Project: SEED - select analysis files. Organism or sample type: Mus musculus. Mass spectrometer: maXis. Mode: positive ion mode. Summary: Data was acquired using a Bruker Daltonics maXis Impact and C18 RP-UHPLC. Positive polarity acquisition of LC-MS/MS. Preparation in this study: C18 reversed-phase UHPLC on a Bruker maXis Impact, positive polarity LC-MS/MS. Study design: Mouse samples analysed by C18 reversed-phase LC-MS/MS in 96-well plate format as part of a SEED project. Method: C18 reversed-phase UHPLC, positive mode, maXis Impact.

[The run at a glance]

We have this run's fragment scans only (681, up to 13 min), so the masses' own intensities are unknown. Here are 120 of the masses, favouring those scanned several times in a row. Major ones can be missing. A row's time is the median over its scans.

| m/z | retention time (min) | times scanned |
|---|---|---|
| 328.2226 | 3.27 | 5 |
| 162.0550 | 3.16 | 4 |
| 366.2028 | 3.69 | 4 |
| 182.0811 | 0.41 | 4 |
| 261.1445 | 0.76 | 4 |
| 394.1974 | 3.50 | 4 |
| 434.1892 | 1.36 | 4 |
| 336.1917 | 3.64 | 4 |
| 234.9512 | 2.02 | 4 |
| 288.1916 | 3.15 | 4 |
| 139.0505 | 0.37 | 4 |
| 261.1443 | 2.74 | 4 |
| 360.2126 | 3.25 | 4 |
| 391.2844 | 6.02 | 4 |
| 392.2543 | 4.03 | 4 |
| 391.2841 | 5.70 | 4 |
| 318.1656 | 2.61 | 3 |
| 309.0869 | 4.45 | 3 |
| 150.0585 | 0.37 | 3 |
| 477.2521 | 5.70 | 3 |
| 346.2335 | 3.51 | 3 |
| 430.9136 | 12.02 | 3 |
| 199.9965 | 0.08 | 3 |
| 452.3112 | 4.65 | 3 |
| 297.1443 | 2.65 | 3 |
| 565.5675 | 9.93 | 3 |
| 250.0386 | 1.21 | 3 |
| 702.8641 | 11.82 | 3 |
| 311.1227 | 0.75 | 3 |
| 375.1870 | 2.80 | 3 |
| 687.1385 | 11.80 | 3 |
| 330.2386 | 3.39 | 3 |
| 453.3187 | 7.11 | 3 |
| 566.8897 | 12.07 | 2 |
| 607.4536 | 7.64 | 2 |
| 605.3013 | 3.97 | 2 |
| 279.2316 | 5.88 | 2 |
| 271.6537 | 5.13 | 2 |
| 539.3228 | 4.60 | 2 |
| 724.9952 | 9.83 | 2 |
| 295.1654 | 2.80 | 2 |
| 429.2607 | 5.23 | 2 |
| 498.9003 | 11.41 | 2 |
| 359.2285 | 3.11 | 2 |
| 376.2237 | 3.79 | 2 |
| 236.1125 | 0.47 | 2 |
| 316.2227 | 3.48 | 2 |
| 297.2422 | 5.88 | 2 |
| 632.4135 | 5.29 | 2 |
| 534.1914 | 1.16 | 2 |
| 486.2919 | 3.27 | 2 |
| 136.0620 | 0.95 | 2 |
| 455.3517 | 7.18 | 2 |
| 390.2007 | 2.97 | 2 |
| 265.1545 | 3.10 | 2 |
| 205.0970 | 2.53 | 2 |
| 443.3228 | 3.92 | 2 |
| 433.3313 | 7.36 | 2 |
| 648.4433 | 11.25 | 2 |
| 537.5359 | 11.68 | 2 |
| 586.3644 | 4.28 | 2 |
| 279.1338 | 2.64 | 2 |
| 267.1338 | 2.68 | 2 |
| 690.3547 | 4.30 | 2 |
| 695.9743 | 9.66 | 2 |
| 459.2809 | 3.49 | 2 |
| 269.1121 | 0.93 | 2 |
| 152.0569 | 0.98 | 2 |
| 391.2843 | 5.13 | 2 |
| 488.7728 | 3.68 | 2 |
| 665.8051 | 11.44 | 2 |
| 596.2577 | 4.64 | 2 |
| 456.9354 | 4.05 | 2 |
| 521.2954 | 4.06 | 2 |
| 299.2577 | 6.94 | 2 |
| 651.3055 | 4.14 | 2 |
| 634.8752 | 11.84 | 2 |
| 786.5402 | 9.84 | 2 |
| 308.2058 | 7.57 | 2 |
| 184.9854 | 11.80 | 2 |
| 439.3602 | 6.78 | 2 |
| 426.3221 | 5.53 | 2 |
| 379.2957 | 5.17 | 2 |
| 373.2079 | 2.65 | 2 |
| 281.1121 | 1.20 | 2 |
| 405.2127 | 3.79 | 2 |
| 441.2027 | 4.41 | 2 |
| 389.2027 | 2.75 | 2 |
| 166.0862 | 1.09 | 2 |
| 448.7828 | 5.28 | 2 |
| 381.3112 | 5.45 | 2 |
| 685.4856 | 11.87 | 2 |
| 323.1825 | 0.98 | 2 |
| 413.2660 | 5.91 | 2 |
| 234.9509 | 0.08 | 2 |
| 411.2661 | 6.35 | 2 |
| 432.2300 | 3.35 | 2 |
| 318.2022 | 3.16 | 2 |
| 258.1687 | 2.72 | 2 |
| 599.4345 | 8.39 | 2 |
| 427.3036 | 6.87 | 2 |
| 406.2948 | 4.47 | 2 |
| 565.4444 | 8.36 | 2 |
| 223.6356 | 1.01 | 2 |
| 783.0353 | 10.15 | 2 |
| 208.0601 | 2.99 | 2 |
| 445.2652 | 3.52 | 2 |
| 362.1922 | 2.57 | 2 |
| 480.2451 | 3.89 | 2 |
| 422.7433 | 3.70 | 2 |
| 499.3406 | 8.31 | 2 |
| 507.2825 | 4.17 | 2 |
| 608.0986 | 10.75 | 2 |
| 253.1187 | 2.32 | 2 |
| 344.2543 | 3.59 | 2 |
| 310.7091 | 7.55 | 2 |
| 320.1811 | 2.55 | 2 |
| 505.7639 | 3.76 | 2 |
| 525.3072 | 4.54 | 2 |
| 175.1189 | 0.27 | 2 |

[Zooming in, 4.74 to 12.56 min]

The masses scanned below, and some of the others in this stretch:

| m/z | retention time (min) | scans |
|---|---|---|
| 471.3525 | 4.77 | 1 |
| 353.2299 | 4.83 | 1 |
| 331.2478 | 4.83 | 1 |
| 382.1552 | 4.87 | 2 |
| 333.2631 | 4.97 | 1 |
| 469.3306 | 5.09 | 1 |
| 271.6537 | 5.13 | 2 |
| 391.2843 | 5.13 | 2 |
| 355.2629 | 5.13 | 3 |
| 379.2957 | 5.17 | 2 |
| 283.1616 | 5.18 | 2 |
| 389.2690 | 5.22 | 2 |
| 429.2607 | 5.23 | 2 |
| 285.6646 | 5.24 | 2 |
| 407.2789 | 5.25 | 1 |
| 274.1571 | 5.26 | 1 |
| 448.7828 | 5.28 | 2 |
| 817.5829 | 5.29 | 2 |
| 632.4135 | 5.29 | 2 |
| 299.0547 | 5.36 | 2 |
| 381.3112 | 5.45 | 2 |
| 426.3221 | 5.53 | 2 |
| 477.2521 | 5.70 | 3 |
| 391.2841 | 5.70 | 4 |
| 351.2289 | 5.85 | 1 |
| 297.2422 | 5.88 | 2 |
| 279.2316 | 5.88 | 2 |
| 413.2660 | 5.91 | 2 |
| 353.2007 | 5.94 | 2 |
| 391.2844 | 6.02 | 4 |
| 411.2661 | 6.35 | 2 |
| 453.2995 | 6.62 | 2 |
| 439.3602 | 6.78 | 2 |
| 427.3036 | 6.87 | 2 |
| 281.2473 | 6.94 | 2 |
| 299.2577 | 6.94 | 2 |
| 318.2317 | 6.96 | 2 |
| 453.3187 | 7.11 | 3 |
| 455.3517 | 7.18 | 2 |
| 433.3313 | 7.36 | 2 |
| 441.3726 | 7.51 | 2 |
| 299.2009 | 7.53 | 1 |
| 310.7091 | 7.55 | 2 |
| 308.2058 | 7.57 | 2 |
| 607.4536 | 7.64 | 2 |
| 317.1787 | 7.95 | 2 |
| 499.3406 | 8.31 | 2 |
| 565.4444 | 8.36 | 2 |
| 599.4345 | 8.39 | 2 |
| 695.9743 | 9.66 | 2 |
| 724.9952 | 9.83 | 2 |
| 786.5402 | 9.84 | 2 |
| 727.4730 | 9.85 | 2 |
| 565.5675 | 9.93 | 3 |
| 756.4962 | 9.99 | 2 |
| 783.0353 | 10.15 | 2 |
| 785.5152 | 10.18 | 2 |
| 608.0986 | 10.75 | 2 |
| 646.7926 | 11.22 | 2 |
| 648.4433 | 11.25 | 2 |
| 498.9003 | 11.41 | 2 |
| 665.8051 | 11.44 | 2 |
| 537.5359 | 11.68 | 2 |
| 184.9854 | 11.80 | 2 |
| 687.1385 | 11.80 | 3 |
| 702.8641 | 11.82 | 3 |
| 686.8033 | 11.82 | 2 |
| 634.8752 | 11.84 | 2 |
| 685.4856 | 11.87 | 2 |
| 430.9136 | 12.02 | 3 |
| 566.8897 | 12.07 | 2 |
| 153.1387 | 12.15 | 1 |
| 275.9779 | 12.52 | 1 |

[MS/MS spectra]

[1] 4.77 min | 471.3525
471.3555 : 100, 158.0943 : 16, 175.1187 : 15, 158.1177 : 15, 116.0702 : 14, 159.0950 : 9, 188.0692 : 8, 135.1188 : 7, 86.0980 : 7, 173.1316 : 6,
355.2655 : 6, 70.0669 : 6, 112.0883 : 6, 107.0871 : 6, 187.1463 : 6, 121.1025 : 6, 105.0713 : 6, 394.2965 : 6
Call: Tentative formulas, best first: C24H47N4O5+, score 0.38. Low-mass fragments fit 158.1177 C8H16NO2+.

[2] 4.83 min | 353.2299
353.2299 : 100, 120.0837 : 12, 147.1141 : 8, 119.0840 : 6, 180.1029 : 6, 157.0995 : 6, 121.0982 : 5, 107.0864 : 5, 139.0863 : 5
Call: Ion formula probably C18H34NaO5+. (p = 0.62).
Fragment ions:
- 107.0864 C8H11+
- 353.2299 C18H34NaO5+ (precursor)

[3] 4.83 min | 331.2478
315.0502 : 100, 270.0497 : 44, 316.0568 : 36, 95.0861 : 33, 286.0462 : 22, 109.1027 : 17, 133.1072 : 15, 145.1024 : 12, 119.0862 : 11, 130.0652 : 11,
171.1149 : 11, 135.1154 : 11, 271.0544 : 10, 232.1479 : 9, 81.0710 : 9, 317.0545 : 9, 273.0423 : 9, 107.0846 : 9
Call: Ion formula probably C18H35O5+. Much of the strong signal is not assigned to this ion.

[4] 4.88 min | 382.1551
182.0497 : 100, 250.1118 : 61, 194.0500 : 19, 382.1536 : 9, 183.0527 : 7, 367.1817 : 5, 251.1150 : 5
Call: Likely CSc1nc(NCC=C(C)C)c2ncn(C3OC(CO)C(O)C3O)c2n1 (C16H23N5O4S, [M+H]+). (p = 0.77). Class: Purine nucleosides.
Ranked candidates for C16H23N5O4S [M+H]+:
- CSc1nc(NCC=C(C)C)c2ncn(C3OC(CO)C(O)C3O)c2n1 (0.77)
- none of these (0.23)
Fragment ions:
- 182.0497 C6H8N5S+
- 194.0500 C7H8N5S+
- 382.1536 C16H24N5O4S+ (precursor)

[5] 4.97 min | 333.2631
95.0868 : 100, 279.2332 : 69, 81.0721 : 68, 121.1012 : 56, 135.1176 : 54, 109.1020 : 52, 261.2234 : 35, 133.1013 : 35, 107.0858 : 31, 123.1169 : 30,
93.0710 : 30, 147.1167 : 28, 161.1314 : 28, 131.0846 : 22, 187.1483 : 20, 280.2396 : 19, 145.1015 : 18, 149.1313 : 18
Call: C18H37O5+; most likely C18H36O5 as [M+H]+. No structure assigned.

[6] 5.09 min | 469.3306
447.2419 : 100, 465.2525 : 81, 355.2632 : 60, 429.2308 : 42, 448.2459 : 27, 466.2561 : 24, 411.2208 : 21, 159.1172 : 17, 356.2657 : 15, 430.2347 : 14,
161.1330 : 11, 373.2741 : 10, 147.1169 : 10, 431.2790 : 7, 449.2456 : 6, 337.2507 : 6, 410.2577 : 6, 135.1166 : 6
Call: Ion formula probably C30H45O4+. This spectrum alone may not be enough to confirm it. Much of the strong signal is not assigned to this ion.

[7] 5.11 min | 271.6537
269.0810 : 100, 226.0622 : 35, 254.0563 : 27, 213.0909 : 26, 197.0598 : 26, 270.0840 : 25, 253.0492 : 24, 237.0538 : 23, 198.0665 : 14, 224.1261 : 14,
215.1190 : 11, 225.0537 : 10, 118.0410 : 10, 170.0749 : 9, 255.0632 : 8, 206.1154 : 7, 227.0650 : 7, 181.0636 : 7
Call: Not annotated.

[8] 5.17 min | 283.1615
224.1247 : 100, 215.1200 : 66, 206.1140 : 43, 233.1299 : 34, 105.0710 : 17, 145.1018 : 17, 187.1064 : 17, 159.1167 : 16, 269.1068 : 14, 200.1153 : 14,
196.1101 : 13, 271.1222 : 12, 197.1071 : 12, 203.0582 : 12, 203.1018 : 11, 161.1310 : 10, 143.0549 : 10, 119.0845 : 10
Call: Unknown.

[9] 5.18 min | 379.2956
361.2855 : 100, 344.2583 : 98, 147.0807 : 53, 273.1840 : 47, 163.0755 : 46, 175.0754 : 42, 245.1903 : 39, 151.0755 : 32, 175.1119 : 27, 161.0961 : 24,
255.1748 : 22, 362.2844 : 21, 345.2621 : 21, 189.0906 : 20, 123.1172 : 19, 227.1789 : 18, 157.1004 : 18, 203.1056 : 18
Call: C22H39N2O3+; most likely C22H38N2O3 as [M+H]+. No structure assigned. (p = 0.77).
Fragment ions:
- 123.1172 C9H15+
- 147.0807 C10H11O+
- 151.0755 C9H11O2+
- 161.0961 C11H13O+
- 163.0755 C10H11O2+
- 175.0754 C11H11O2+
- 175.1119 C12H15O+
- 189.0906 C12H13O2+
- 245.1903 C17H25O+
- 344.2583 C22H34NO2+ (H2O + NH3 lost)
- 361.2855 C22H37N2O2+ (H2O lost)

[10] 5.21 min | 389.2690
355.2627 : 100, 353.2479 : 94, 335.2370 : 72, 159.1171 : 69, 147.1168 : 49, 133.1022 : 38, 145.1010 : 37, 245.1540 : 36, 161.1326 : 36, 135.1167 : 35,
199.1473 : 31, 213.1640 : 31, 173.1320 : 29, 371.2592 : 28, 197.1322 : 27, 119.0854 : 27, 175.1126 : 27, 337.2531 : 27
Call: Ion formula C24H37O4+; adduct and structure open. (p = 1.00). Class: Steroids and steroid derivatives.
Fragment ions:
- 119.0854 C9H11+
- 133.1022 C10H13+
- 135.1167 C10H15+
- 145.1010 C11H13+
- 147.1168 C11H15+
- 159.1171 C12H15+
- 161.1326 C12H17+
- 173.1320 C13H17+
- 175.1126 C12H15O+
- 197.1322 C15H17+
- 213.1640 C16H21+
- 245.1540 C16H21O2+
- 335.2370 C24H31O+ (3 H2O lost)
- 353.2479 C24H33O2+ (2 H2O lost)
- 371.2592 C24H35O3+ (H2O lost)

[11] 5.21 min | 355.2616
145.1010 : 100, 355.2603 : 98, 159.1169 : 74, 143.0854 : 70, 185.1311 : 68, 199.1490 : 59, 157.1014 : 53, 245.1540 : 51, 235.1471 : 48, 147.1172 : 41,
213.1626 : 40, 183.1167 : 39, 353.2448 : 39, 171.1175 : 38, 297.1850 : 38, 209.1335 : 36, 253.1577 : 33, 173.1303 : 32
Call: Low-mass fragments fit 159.1169 C12H15+, 157.1014 C12H13+, 147.1172 C11H15+, 145.1010 C11H13+, 143.0854 C11H11+.

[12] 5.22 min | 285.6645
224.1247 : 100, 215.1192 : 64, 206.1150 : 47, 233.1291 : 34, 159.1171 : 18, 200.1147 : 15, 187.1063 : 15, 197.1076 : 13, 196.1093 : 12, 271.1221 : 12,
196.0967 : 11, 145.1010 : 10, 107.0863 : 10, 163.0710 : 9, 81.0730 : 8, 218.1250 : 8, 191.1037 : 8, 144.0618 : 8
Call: No annotation.

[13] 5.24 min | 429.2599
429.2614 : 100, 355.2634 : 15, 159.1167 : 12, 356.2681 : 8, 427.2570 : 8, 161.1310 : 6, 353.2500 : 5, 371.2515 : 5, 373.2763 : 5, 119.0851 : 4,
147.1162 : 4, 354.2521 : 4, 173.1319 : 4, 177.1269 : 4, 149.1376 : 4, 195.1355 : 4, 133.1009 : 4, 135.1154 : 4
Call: C24H38NaO5+; most likely C24H38O5 as [M+Na]+. No structure assigned. A better scan would help confirm this. (p = 0.72).
Fragment ions:
- 119.0851 C9H11+
- 133.1009 C10H13+
- 147.1162 C11H15+
- 159.1167 C12H15+
- 173.1319 C13H17+
- 177.1269 C12H17O+
- 195.1355 C10H20NaO2+
- 355.2634 C24H35O2+
- 356.2681 C22H37NaO2+•

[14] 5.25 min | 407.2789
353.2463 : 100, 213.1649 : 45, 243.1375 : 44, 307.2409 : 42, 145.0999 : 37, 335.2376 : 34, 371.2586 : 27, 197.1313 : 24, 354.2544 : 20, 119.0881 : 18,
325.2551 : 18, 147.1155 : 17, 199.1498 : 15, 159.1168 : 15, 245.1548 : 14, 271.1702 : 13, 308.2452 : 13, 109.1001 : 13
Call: Comes out with scan 13, and the two masses fit one molecule, C24H38O5, as [M+Na]+ there and [M+H]+ here. That would make the ion C24H39O5+.

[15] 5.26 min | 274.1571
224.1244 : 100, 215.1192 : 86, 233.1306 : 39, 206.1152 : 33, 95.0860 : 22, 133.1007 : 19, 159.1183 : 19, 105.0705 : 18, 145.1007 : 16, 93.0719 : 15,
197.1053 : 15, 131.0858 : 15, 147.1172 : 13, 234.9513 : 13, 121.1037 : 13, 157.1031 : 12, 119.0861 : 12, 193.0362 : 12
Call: Low-mass fragments fit 147.1172 C11H15+, 131.0858 C10H11+, 119.0861 C9H11+, 105.0705 C8H9+, 95.0860 C7H11+.

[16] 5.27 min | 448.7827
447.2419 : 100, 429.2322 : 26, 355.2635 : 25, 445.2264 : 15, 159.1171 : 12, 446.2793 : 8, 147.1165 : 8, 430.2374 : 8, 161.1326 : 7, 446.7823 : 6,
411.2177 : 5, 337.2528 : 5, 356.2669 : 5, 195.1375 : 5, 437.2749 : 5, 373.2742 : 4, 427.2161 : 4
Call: Low-mass fragments fit 161.1326 C12H17+, 159.1171 C12H15+.

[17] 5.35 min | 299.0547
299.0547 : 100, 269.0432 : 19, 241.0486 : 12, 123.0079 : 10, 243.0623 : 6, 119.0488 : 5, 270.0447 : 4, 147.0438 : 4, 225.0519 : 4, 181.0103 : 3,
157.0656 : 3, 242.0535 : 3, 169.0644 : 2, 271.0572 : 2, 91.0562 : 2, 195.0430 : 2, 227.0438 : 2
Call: Ion formula C16H11O6+; adduct and structure open. A better scan would help confirm this.

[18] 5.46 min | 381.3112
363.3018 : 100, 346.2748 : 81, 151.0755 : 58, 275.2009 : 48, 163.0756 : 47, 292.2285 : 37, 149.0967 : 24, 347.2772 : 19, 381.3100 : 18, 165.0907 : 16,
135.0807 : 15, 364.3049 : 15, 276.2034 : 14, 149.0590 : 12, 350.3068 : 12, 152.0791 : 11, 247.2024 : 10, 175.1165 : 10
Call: Ion formula probably C22H41N2O3+. (p = 0.55).
Fragment ions:
- 135.0807 C9H11O+
- 149.0590 C9H9O2+
- 149.0967 C10H13O+
- 151.0755 C9H11O2+
- 163.0756 C10H11O2+
- 165.0907 C10H13O2+
- 247.2024 C12H27N2O3+
- 292.2285 C18H30NO2+ (C4H11NO lost)
- 346.2748 C22H36NO2+ (H2O + NH3 lost)
- 363.3018 C22H39N2O2+ (H2O lost)
- 381.3100 C22H41N2O3+ (precursor)

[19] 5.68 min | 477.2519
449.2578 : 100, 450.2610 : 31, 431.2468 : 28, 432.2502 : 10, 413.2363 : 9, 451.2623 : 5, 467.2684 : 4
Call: Losses from the precursor: CO to 449.2578, CH2O2 to 431.2468.

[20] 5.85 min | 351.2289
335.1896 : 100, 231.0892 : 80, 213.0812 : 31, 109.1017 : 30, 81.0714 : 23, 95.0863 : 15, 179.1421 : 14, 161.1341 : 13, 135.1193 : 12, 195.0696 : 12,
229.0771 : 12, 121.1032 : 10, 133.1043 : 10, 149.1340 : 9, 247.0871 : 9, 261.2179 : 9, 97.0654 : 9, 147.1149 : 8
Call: Low-mass fragments fit 109.1017 C8H13+, 97.0654 C6H9O+.

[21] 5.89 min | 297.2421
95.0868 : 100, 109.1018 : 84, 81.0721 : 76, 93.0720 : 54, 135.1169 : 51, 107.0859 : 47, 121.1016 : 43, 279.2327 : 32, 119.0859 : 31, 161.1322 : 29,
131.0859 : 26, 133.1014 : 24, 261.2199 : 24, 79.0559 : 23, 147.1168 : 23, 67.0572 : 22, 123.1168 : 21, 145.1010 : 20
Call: Ion formula C18H33O3+; adduct and structure open. (p = 1.00).
Fragment ions:
- 107.0859 C8H11+
- 109.1018 C8H13+
- 119.0859 C9H11+
- 121.1016 C9H13+
- 123.1168 C9H15+
- 131.0859 C10H11+
- 133.1014 C10H13+
- 135.1169 C10H15+
- 145.1010 C11H13+
- 147.1168 C11H15+
- 161.1322 C12H17+
- 279.2327 C18H31O2+ (H2O lost)

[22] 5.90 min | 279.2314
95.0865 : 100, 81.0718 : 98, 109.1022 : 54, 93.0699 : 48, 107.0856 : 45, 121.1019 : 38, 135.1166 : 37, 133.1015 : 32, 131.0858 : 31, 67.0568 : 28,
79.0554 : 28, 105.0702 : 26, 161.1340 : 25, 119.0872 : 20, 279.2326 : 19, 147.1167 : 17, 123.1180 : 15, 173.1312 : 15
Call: Ion formula C18H31O2+; adduct and structure open. (p = 0.98). Class: Fatty Acyls. A better scan would help confirm this.
Fragment ions:
- 93.0699 C7H9+
- 95.0865 C7H11+
- 105.0702 C8H9+
- 107.0856 C8H11+
- 109.1022 C8H13+
- 121.1019 C9H13+
- 123.1180 C9H15+
- 131.0858 C10H11+
- 133.1015 C10H13+
- 135.1166 C10H15+
- 147.1167 C11H15+
- 279.2326 C18H31O2+ (precursor)

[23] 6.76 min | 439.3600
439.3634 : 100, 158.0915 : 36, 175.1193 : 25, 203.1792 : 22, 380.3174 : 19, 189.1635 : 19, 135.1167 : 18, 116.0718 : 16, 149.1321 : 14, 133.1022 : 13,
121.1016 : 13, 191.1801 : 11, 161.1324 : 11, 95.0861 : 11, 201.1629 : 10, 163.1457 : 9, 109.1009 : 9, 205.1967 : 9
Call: Low-mass fragments fit 161.1324 C12H17+, 135.1167 C10H15+, 121.1016 C9H13+, 95.0861 C7H11+.

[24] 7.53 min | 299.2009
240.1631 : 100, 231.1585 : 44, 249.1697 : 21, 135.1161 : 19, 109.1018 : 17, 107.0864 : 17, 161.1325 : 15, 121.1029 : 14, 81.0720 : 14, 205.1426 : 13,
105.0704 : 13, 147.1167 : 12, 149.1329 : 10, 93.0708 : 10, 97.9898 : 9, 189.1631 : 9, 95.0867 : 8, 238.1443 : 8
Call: Low-mass fragments fit 161.1325 C12H17+, 149.1329 C11H17+, 147.1167 C11H15+, 109.1018 C8H13+, 105.0704 C8H9+.

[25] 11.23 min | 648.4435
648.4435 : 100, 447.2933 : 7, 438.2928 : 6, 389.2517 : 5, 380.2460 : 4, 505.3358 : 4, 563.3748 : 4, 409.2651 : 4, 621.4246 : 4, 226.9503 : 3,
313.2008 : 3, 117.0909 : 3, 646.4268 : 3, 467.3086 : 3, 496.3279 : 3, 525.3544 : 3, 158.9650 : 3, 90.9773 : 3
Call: Low-mass fragments fit 117.0909 C6H13O2+.

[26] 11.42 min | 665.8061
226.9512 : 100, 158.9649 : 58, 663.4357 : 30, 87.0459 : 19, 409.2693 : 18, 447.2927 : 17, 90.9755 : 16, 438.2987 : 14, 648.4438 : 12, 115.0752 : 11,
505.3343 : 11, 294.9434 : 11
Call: Likely inorganic or metal-containing ion. A better scan would help confirm this. (p = 0.62)

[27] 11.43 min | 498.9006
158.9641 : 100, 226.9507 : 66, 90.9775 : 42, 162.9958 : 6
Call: Likely salt cluster ion. (p = 0.96)

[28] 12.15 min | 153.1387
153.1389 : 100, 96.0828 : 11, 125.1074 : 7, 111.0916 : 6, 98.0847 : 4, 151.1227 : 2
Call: Ion formula C9H17N2+; adduct and structure open. (p = 1.00). Class: Azepanes.
Fragment ions:
- 111.0916 C6H11N2+ (C3H6 lost)
- 125.1074 C7H13N2+ (C2H4 lost)
- 153.1389 C9H17N2+ (precursor)

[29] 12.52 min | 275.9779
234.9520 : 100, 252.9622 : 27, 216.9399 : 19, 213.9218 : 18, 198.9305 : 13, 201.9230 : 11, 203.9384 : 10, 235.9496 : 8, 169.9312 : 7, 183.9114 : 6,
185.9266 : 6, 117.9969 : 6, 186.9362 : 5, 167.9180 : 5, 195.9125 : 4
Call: Likely inorganic or metal-containing ion. (p = 0.80)

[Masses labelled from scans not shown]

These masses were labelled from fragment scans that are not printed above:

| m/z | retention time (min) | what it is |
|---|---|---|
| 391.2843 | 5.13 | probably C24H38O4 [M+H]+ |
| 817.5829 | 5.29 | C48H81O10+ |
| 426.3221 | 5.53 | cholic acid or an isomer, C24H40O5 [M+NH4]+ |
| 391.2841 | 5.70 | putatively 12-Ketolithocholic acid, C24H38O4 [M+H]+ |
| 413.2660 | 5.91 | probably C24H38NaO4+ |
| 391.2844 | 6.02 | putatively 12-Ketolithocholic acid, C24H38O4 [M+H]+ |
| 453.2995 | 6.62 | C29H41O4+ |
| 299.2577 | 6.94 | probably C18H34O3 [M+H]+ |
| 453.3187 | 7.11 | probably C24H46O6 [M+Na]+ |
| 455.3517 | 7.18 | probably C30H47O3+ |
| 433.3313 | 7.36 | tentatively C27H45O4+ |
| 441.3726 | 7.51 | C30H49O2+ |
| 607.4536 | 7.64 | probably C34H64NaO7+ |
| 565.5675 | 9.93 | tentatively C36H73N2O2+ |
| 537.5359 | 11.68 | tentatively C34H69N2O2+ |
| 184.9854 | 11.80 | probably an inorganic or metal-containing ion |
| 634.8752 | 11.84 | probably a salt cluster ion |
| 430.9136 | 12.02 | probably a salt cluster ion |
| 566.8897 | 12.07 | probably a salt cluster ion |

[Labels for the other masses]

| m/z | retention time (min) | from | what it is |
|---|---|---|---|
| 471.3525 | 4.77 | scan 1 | no label |
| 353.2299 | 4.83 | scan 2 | tentatively C18H34NaO5+ |
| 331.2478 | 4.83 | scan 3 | tentatively C18H35O5+ (the spectrum may be mixed) |
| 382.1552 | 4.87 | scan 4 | likely CSc1nc(NCC=C(C)C)c2ncn(C3OC(CO)C(O)C3O)c2n1, C16H23N5O4S [M+H]+ |
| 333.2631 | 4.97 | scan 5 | probably C18H36O5 [M+H]+ |
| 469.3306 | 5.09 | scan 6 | tentatively C30H45O4+ (the spectrum may be mixed) |
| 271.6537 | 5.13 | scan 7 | no label |
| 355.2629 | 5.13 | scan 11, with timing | probably [M+H-2H2O]+ of the molecule that gives 391.2843 (C24H38O4) |
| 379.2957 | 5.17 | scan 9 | probably C22H38N2O3 [M+H]+ |
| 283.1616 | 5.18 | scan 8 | no label |
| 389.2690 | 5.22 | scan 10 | C24H37O4+ |
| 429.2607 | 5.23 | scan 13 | probably C24H38O5 [M+Na]+ |
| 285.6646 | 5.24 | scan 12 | no label |
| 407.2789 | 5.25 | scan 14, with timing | probably [M+H]+ of the molecule that gives 429.2607 (C24H38O5) |
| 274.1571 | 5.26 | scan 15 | no label |
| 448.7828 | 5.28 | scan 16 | no label |
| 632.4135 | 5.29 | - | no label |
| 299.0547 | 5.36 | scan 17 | probably C16H11O6+ |
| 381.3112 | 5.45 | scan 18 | tentatively C22H41N2O3+ |
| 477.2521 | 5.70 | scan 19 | no label |
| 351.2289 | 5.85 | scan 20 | no label |
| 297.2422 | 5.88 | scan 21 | C18H33O3+ |
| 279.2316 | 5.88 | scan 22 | probably C18H31O2+ |
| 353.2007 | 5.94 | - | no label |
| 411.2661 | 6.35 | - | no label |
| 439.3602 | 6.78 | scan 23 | no label |
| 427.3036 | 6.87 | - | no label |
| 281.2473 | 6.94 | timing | probably [M+H-H2O]+ of the molecule that gives 299.2577 (C18H34O3) |
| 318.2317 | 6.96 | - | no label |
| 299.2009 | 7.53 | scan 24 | no label |
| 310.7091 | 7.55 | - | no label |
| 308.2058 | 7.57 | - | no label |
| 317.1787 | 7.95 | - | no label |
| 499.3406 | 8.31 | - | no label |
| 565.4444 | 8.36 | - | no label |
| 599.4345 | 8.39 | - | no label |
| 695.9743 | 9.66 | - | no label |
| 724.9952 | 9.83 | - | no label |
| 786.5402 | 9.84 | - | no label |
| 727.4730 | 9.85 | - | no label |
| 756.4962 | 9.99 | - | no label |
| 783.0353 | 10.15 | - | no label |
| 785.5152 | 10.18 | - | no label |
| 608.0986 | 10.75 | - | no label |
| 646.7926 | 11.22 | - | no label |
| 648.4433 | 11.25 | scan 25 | no label |
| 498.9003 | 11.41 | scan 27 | probably a salt cluster ion |
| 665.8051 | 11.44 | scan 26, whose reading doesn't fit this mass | no label |
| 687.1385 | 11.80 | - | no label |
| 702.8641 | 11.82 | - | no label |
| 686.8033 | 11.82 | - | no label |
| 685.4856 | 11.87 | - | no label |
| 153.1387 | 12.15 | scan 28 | C9H17N2+ |
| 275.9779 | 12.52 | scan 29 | probably an inorganic or metal-containing ion |

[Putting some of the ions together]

- At 5.13 min, 2 masses probably come from one molecule, C24H38O4: 391.2843 [M+H]+ and 355.2629 [M+H-2H2O]+.
- At 5.23 min, 2 masses probably come from one molecule, C24H38O5: 429.2607 [M+Na]+ and 407.2789 [M+H]+.
- At 6.94 min, 2 masses probably come from one molecule, C18H34O3: 299.2577 [M+H]+ and 281.2473 [M+H-H2O]+.